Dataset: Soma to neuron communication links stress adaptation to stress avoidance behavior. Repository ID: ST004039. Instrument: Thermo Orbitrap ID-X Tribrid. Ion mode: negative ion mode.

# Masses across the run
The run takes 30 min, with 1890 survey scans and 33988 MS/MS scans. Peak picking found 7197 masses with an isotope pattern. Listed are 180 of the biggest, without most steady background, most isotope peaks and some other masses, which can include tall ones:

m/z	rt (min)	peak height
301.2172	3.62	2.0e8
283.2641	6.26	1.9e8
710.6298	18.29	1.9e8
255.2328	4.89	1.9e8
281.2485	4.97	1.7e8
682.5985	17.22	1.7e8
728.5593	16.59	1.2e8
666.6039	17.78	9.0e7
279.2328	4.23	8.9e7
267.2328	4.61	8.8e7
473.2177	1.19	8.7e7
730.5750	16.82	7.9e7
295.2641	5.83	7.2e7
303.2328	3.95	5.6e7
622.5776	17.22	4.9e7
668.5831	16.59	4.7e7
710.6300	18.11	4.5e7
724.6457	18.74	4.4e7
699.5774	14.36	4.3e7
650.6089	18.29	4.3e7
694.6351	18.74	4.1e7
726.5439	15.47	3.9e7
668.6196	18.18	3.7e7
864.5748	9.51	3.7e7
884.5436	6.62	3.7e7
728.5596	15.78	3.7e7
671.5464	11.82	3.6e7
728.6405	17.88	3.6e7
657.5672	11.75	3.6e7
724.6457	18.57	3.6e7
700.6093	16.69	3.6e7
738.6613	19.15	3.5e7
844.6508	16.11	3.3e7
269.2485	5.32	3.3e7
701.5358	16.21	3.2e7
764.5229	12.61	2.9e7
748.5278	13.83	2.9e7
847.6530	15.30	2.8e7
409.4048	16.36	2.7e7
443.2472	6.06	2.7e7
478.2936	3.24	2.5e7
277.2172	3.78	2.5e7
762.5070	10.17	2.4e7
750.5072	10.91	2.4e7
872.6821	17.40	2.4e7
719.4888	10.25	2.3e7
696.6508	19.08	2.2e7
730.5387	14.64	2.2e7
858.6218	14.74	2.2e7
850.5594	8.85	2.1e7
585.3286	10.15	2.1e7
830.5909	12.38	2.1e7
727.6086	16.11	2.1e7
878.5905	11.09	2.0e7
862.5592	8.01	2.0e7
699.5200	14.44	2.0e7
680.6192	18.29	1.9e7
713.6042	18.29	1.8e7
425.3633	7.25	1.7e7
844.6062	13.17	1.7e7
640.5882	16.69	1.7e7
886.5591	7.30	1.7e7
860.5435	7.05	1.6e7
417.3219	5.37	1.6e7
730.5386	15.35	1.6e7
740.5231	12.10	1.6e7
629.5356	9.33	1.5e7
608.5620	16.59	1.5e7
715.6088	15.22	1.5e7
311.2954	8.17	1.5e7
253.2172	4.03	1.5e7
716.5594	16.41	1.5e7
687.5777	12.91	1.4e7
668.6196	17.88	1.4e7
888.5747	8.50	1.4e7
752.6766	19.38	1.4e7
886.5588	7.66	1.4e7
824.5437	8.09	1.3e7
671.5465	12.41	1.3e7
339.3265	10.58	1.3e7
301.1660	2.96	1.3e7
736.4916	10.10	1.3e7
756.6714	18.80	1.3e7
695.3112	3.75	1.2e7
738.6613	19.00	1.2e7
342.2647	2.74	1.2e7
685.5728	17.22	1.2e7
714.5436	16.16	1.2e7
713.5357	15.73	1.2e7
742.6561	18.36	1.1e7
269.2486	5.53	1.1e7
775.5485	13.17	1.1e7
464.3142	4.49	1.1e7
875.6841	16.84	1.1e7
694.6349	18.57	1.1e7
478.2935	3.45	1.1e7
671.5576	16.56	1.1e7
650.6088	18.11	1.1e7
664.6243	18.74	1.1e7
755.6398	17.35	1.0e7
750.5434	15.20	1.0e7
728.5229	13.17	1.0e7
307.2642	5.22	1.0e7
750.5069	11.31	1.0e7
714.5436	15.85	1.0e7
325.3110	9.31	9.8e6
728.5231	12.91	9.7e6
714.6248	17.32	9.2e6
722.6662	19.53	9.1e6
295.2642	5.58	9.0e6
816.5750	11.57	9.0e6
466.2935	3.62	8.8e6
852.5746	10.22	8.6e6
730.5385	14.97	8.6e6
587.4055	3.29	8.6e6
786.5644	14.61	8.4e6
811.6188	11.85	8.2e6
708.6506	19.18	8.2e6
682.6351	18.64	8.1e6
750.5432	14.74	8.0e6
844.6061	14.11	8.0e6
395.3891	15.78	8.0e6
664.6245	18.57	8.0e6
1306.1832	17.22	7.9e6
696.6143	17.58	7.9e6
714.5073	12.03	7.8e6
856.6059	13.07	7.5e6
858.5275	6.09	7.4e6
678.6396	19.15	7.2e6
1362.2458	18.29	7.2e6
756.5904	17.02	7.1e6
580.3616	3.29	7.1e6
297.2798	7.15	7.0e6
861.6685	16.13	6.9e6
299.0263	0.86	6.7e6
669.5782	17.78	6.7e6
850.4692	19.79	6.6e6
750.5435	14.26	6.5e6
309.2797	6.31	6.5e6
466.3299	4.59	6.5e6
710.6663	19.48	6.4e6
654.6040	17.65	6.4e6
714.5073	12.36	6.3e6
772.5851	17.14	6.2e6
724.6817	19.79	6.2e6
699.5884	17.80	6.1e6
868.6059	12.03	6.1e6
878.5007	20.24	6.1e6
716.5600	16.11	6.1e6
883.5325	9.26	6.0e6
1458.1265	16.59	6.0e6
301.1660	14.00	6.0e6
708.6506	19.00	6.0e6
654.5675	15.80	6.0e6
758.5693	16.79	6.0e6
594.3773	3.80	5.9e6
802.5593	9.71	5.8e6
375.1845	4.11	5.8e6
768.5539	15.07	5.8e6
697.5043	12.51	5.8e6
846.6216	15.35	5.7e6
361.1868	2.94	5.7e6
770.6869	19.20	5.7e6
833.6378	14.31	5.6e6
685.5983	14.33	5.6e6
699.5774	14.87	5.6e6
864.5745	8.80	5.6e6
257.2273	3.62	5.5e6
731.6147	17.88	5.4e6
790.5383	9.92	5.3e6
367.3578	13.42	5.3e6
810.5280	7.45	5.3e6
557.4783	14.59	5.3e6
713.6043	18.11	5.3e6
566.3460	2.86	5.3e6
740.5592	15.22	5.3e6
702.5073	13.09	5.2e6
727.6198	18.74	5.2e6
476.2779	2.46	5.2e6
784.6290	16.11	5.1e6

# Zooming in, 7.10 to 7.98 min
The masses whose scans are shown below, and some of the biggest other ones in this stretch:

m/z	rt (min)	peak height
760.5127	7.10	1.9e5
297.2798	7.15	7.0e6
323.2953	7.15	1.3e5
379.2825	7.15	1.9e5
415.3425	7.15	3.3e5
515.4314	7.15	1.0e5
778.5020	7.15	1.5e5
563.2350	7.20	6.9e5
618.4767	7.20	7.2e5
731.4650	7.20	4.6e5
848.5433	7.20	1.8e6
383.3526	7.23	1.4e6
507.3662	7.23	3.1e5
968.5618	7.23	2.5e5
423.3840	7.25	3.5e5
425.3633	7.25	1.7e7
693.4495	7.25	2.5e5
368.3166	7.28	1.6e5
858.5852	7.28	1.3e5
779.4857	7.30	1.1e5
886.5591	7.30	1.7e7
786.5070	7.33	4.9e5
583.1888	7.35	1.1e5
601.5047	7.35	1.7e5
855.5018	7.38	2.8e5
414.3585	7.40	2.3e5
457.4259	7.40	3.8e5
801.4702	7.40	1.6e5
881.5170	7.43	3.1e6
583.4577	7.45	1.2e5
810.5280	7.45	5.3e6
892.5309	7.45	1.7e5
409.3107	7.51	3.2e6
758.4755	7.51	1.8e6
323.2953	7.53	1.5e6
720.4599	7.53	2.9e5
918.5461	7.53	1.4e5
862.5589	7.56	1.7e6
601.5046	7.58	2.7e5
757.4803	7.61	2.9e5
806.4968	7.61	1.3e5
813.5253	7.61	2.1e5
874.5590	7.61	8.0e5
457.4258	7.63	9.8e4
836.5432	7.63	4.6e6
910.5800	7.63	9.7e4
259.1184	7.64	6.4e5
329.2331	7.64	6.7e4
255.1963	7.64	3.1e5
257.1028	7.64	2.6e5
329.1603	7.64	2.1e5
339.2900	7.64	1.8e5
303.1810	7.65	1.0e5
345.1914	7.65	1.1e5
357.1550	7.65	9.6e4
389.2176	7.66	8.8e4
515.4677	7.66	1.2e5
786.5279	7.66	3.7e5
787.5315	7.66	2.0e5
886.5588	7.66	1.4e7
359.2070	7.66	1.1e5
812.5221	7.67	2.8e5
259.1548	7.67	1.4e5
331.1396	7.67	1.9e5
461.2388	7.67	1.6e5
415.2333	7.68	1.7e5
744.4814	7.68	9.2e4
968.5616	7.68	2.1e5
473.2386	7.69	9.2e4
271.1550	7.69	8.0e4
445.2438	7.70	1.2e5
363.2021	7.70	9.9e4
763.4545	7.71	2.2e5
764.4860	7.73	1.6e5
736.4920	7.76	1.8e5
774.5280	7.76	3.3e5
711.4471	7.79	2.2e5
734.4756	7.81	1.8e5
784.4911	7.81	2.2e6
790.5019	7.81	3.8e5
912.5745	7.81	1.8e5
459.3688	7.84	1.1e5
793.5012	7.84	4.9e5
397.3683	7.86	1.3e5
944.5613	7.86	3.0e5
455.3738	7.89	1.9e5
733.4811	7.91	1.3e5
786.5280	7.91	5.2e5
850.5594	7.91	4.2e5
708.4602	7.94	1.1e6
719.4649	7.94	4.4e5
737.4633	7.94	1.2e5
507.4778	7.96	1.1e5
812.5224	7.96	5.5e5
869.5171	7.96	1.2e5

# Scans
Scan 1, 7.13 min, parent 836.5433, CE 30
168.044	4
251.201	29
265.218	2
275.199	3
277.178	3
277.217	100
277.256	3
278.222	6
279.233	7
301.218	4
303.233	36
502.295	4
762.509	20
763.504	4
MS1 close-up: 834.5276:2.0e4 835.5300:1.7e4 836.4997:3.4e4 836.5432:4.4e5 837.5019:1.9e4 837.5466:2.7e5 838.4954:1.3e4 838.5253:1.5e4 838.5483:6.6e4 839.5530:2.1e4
phosphatidylcholine; PC 18:3_18:3; C44H76NO8P; [M+CH3COO]-.

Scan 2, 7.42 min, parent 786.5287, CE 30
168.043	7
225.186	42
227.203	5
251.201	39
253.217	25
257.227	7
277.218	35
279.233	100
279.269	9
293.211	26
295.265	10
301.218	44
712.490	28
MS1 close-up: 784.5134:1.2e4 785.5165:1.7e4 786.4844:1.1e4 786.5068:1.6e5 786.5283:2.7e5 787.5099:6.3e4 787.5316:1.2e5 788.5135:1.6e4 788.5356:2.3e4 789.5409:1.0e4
Lipid: PC 32:3 (C40H74NO8P, [M+CH3COO]-). Sum composition; the individual chains are not resolved.

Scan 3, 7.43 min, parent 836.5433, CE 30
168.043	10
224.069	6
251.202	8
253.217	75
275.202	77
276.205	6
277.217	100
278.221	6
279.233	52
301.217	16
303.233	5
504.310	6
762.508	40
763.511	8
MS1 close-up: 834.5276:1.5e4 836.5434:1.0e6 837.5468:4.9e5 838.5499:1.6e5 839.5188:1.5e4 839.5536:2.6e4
Assigned ions: 277.217 C18H29O2-, 275.202 C18H27O2-. Lipid: PC 36:6 (C44H76NO8P, [M+CH3COO]-).

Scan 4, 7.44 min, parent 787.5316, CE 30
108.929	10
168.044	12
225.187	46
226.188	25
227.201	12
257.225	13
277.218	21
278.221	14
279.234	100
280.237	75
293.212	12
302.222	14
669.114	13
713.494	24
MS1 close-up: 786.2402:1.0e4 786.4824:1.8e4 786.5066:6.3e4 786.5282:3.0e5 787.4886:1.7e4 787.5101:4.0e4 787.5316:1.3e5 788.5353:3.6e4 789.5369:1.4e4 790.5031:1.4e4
Best ion formula, uncertain: C42H77NO10P-. Class: Glycerophospholipids. What was isolated is the M+1 isotope of that ion.

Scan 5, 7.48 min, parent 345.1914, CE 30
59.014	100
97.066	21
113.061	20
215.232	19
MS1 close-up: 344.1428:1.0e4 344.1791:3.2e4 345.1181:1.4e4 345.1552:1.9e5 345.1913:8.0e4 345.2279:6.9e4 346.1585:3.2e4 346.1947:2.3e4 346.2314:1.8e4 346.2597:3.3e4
The ion is C17H29O7-.

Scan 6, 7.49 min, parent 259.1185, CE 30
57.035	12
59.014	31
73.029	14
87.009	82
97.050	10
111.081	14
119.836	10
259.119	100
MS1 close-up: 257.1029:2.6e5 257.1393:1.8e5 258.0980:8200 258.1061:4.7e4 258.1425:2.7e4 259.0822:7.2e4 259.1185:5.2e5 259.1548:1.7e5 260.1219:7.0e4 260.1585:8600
The ion is C12H19O6-.

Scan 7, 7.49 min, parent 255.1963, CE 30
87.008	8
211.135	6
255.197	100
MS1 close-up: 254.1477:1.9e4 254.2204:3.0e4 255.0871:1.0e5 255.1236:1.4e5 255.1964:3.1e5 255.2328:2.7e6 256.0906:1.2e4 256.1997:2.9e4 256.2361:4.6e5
The ion is C15H27O3-.

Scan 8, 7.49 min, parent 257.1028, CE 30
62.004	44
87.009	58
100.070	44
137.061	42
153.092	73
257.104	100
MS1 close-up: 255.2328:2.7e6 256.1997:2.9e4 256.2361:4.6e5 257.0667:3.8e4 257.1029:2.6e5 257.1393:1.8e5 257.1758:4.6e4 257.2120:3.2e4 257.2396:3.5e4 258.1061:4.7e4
The ion is C12H17O6-.

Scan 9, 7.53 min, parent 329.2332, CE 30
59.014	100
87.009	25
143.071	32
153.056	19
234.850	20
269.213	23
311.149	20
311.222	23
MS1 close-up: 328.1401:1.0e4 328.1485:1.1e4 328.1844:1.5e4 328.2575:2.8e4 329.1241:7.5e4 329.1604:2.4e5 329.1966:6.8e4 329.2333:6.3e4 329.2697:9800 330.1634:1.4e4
Best ion formula, uncertain: C18H33O5-. The spectrum may be mixed.

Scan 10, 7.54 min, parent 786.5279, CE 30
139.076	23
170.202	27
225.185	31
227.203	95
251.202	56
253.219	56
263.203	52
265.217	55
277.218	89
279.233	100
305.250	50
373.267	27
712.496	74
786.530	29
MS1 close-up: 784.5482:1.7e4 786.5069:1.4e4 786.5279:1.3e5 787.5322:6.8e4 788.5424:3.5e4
Assigned product ions: 279.233 C18H31O2-, 265.217 C17H29O2-, 251.202 C16H27O2-, 225.185 C14H25O2-. PC 32:3, C40H74NO8P, [M+CH3COO]-; phosphatidylcholine by its class-specific fragments.

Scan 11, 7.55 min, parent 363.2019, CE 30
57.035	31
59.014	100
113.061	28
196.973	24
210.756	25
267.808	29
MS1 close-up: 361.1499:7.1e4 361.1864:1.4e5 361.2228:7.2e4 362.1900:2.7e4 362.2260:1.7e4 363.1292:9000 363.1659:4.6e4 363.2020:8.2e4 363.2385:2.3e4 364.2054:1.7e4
Peaks explained: 113.061 C6H9O2-, 59.014 C2H3O2-, 57.035 C3H5O-. Best ion formula, uncertain: C17H31O8-.

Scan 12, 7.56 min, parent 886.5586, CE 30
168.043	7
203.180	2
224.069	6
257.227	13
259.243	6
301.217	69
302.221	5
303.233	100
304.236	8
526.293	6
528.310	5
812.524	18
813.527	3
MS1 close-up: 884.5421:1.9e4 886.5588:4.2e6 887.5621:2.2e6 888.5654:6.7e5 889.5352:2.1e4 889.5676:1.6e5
Peaks explained: 812.524 C47H75NO8P-, 526.293 C27H45NO7P-, 303.233 C20H31O2-, 301.217 C20H29O2-, 257.227 C19H29-, 168.043 C4H11NO4P-. [M+CH3COO]- of PC 20:4_20:5, C48H78NO8P (rule-based lipid annotation).

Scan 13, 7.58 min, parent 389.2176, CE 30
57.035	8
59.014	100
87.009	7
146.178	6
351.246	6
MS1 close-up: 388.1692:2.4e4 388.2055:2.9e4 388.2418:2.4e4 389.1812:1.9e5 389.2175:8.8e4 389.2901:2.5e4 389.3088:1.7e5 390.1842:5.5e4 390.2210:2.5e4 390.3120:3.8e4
The ion is C19H33O8-.

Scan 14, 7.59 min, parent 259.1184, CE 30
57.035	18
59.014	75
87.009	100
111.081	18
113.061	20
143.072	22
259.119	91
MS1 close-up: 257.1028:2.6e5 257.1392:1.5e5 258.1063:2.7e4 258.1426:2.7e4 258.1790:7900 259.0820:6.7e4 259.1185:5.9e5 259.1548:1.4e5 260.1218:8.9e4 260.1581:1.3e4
Fragment formulas: 143.072 C7H11O3-, 113.061 C6H9O2-, 87.009 C3H3O3-, 59.014 C2H3O2-. The ion is C12H19O6-.

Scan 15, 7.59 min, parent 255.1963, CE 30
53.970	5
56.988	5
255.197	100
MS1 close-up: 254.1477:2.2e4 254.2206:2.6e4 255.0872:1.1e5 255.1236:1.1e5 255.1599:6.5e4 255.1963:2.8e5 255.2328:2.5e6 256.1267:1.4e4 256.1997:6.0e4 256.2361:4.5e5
The ion is C15H27O3-. A better scan would help confirm this. The spectrum may be mixed.

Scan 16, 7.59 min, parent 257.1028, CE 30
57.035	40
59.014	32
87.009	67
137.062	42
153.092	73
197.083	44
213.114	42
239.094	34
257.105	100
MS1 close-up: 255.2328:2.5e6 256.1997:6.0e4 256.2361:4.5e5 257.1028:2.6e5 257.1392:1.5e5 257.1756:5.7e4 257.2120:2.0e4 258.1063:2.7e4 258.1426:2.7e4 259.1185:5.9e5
The ion is C12H17O6-.

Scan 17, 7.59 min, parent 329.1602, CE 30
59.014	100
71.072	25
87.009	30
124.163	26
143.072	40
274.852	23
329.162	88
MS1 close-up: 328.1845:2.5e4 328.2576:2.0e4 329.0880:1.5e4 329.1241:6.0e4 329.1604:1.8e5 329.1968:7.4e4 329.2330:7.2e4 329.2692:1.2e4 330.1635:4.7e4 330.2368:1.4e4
Best ion formula, uncertain: C16H25O7-. A better scan would help confirm this. The spectrum may be mixed.

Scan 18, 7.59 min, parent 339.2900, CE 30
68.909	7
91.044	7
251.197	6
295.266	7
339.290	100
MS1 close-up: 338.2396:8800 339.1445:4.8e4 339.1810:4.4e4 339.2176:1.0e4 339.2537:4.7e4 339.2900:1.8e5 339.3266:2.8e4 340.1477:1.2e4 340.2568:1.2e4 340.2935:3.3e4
The ion is C21H39O3-. The spectrum may be mixed.

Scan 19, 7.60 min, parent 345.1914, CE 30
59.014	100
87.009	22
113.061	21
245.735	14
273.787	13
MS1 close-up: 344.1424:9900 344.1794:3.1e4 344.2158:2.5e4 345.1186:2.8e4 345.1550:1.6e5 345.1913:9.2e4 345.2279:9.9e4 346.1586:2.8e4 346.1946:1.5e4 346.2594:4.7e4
The ion is C17H29O7-.

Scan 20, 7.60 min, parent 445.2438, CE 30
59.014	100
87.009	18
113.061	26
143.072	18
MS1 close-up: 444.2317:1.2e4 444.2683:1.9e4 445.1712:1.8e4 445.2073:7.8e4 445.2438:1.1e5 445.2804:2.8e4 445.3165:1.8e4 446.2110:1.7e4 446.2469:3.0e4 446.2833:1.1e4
Best ion formula, uncertain: C22H37O9-. The spectrum may be mixed.

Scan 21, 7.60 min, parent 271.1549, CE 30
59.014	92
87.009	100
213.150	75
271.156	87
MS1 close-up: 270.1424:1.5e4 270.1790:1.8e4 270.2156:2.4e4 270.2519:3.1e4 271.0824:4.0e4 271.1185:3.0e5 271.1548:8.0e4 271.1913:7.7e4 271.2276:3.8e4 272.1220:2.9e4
Best ion formula, uncertain: C14H23O5-. The spectrum may be mixed.

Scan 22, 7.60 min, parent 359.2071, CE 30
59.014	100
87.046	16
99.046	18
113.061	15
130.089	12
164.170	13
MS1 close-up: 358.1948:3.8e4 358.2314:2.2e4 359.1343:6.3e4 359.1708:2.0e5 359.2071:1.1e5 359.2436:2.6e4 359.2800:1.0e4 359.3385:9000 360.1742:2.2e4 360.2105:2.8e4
The ion is C18H31O7-.

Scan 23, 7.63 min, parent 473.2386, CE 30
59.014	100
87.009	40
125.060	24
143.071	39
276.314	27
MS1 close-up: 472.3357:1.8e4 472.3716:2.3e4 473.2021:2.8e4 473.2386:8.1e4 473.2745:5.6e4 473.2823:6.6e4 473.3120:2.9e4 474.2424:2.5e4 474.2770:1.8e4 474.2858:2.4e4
Best ion formula, uncertain: C23H37O10-. Another ion of the same compound would help confirm this. The spectrum may be mixed.

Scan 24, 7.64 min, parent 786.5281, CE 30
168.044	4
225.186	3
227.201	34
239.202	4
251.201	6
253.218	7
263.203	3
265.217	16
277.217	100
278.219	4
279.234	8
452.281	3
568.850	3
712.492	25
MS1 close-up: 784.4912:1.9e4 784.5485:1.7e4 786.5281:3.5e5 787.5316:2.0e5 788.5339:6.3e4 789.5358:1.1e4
Fragments: 277.217 C18H29O2-, 227.201 C14H27O2-. [M+CH3COO]- of PC 14:0_18:3, C40H74NO8P (rule-based lipid annotation).

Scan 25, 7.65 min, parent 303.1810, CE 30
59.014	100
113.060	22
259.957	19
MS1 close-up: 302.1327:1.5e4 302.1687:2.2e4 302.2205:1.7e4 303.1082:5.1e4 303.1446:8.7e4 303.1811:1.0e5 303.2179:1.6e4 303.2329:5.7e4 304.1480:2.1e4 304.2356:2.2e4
The ion is C15H27O6-.

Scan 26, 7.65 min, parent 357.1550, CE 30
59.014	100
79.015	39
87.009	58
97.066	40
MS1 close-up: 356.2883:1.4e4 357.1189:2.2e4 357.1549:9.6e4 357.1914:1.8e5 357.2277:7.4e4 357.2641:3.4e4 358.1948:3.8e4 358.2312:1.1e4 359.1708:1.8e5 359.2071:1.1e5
Assigned product ions: 97.066 C6H9O-, 87.009 C3H3O3-, 59.014 C2H3O2-. The ion is C17H25O8-.

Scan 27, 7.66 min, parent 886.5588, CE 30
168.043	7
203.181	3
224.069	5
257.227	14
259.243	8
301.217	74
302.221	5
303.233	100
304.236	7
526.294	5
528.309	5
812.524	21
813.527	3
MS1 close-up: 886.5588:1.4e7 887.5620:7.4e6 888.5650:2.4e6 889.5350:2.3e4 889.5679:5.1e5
Peaks explained: 812.524 C47H75NO8P-, 303.233 C20H31O2-, 301.217 C20H29O2-, 257.227 C19H29-. The fragments point to phosphatidylcholine: PC 20:4_20:5, C48H78NO8P, [M+CH3COO]-.

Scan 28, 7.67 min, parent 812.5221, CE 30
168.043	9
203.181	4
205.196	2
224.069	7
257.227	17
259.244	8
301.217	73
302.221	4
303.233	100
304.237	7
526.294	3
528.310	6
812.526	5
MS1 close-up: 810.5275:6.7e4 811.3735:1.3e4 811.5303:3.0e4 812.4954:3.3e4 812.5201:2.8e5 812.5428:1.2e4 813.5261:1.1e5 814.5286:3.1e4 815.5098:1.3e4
The ion is C47H75NO8P-. Class: Glycerophospholipids.

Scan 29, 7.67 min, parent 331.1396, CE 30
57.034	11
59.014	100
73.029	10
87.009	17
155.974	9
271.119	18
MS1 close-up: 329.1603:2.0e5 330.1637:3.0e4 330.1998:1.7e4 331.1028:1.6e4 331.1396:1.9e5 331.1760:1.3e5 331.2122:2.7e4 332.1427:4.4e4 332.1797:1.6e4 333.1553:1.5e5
Assigned product ions: 271.119 C13H19O6-, 59.014 C2H3O2-. The ion is C15H23O8-.

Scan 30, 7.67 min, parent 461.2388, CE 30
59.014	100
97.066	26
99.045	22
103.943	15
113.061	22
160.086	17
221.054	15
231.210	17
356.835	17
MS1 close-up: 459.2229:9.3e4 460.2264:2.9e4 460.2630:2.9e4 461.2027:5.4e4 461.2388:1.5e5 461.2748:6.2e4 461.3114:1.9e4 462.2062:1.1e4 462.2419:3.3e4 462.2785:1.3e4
Assigned ions: 113.061 C6H9O2-, 99.045 C5H7O2-, 97.066 C6H9O-, 59.014 C2H3O2-. The ion is C22H37O10-.

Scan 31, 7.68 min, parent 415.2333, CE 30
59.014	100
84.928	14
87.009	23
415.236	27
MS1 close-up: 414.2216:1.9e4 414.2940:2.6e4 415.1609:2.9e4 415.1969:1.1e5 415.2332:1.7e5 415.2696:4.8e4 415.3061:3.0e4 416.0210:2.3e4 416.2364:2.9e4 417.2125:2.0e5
The ion is C21H35O8-.

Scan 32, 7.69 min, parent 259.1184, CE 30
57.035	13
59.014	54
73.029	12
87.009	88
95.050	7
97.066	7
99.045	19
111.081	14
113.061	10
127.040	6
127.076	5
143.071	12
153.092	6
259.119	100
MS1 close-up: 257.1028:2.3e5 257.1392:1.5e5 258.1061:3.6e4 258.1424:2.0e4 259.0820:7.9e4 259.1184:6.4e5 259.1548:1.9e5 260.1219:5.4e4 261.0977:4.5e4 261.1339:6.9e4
The ion is C12H19O6-.

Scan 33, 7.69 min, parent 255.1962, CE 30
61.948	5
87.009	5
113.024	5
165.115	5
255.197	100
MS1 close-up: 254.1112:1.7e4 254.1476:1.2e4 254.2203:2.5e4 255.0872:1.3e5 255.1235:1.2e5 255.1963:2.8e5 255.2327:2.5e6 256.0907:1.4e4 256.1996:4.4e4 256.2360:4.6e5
The ion is C15H27O3-.

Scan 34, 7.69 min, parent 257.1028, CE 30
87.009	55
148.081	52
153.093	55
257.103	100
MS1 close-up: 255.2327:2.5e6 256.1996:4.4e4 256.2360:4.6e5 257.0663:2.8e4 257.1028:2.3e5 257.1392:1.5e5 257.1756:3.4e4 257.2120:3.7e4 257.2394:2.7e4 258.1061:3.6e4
The ion is C12H17O6-.

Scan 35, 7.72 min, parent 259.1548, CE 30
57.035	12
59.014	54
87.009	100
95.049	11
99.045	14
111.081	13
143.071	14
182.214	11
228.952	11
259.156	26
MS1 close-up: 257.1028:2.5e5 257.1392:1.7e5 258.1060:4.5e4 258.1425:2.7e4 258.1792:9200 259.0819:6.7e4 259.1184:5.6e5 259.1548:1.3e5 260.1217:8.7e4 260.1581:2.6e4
Peaks explained: 143.071 C7H11O3-, 99.045 C5H7O2-, 87.009 C3H3O3-, 59.014 C2H3O2-. The ion is C13H23O5-.

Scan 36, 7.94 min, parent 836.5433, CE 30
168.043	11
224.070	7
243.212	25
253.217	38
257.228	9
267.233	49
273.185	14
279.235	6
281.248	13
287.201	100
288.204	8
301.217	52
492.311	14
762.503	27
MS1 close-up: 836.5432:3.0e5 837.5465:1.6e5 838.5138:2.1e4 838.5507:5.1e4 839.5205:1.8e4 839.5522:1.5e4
The ion is C46H79NO10P-.

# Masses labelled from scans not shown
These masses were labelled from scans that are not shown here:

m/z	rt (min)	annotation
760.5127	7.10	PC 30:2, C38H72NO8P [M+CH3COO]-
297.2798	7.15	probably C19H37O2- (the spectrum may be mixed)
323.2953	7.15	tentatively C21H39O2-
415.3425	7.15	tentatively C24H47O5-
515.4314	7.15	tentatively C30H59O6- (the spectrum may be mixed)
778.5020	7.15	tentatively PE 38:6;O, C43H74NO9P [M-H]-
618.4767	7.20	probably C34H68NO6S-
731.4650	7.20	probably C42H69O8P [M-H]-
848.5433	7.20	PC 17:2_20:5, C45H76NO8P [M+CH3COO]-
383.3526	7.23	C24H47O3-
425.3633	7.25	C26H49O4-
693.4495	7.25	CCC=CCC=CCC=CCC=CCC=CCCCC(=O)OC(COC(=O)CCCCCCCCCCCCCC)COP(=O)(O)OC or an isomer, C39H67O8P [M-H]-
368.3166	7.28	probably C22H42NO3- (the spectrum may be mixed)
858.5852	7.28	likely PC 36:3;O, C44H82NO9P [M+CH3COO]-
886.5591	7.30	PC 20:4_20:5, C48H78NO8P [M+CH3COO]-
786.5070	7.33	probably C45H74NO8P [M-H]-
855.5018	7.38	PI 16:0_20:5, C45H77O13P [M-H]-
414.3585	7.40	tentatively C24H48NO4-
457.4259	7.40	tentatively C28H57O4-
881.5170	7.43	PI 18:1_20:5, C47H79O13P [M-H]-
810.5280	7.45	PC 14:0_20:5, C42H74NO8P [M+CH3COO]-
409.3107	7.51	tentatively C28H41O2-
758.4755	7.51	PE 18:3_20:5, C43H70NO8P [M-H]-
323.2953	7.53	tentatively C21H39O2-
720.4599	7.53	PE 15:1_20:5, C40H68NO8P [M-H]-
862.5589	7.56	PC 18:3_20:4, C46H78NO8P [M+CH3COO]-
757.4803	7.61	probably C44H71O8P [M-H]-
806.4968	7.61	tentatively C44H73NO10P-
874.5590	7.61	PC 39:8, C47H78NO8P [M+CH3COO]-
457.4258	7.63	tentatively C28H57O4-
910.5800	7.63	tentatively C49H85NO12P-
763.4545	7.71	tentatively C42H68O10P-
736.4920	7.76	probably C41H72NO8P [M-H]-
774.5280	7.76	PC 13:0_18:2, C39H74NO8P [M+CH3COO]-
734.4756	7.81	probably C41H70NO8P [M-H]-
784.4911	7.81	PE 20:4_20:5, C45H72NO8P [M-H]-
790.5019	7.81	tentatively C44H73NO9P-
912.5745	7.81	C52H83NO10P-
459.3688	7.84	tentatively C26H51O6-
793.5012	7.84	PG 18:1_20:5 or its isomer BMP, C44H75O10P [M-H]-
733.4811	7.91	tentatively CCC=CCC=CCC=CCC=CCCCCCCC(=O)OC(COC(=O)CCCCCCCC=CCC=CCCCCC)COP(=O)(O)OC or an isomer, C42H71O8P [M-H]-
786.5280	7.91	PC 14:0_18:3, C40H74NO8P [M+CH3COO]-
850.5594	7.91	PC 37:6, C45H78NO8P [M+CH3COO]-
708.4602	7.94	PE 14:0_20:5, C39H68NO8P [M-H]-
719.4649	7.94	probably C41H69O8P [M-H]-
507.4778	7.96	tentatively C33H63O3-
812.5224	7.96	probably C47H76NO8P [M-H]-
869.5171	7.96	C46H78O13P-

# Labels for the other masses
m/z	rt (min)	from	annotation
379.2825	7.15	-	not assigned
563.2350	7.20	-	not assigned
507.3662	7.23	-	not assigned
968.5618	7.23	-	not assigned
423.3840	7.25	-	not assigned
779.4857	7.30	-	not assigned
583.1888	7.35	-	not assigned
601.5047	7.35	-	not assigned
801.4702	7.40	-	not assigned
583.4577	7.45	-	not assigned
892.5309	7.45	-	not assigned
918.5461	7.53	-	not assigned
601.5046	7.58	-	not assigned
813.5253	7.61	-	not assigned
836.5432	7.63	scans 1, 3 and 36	PC 18:3_18:3, C44H76NO8P [M+CH3COO]-
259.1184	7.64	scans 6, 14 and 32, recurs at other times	C12H19O6- (perhaps background, or a peak's tail)
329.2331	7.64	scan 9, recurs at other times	tentatively C18H33O5- (the spectrum may be mixed) (perhaps background, or a peak's tail)
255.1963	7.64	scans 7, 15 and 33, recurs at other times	C15H27O3- (perhaps background, or a peak's tail)
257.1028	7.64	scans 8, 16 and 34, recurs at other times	C12H17O6- (perhaps background, or a peak's tail)
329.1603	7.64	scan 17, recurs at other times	tentatively C16H25O7- (the spectrum may be mixed) (perhaps background, or a peak's tail)
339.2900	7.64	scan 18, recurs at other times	probably C21H39O3- (the spectrum may be mixed) (perhaps background, or a peak's tail)
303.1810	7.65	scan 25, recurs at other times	C15H27O6- (perhaps background, or a peak's tail)
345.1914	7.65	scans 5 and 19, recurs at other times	C17H29O7- (perhaps background, or a peak's tail)
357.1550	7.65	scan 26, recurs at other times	C17H25O8- (perhaps background, or a peak's tail)
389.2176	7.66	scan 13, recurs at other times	C19H33O8- (perhaps background, or a peak's tail)
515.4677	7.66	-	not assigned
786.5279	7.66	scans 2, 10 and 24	PC 32:3, C40H74NO8P [M+CH3COO]-
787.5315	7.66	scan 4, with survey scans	probably an isotope peak of 786.5279
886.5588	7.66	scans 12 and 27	PC 20:4_20:5, C48H78NO8P [M+CH3COO]-
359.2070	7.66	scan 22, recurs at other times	C18H31O7- (perhaps background, or a peak's tail)
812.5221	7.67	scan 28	C47H75NO8P-
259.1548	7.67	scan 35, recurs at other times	C13H23O5- (perhaps background, or a peak's tail)
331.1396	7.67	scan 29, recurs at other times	C15H23O8- (perhaps background, or a peak's tail)
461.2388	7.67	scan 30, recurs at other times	C22H37O10- (perhaps background, or a peak's tail)
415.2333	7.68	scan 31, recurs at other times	C21H35O8- (perhaps background, or a peak's tail)
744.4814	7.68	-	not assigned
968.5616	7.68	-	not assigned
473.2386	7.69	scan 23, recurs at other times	tentatively C23H37O10- (the spectrum may be mixed) (perhaps background, or a peak's tail)
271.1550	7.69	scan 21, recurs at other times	tentatively C14H23O5- (the spectrum may be mixed) (perhaps background, or a peak's tail)
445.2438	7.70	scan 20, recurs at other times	tentatively C22H37O9- (the spectrum may be mixed) (perhaps background, or a peak's tail)
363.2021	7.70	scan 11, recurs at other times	tentatively C17H31O8- (perhaps background, or a peak's tail)
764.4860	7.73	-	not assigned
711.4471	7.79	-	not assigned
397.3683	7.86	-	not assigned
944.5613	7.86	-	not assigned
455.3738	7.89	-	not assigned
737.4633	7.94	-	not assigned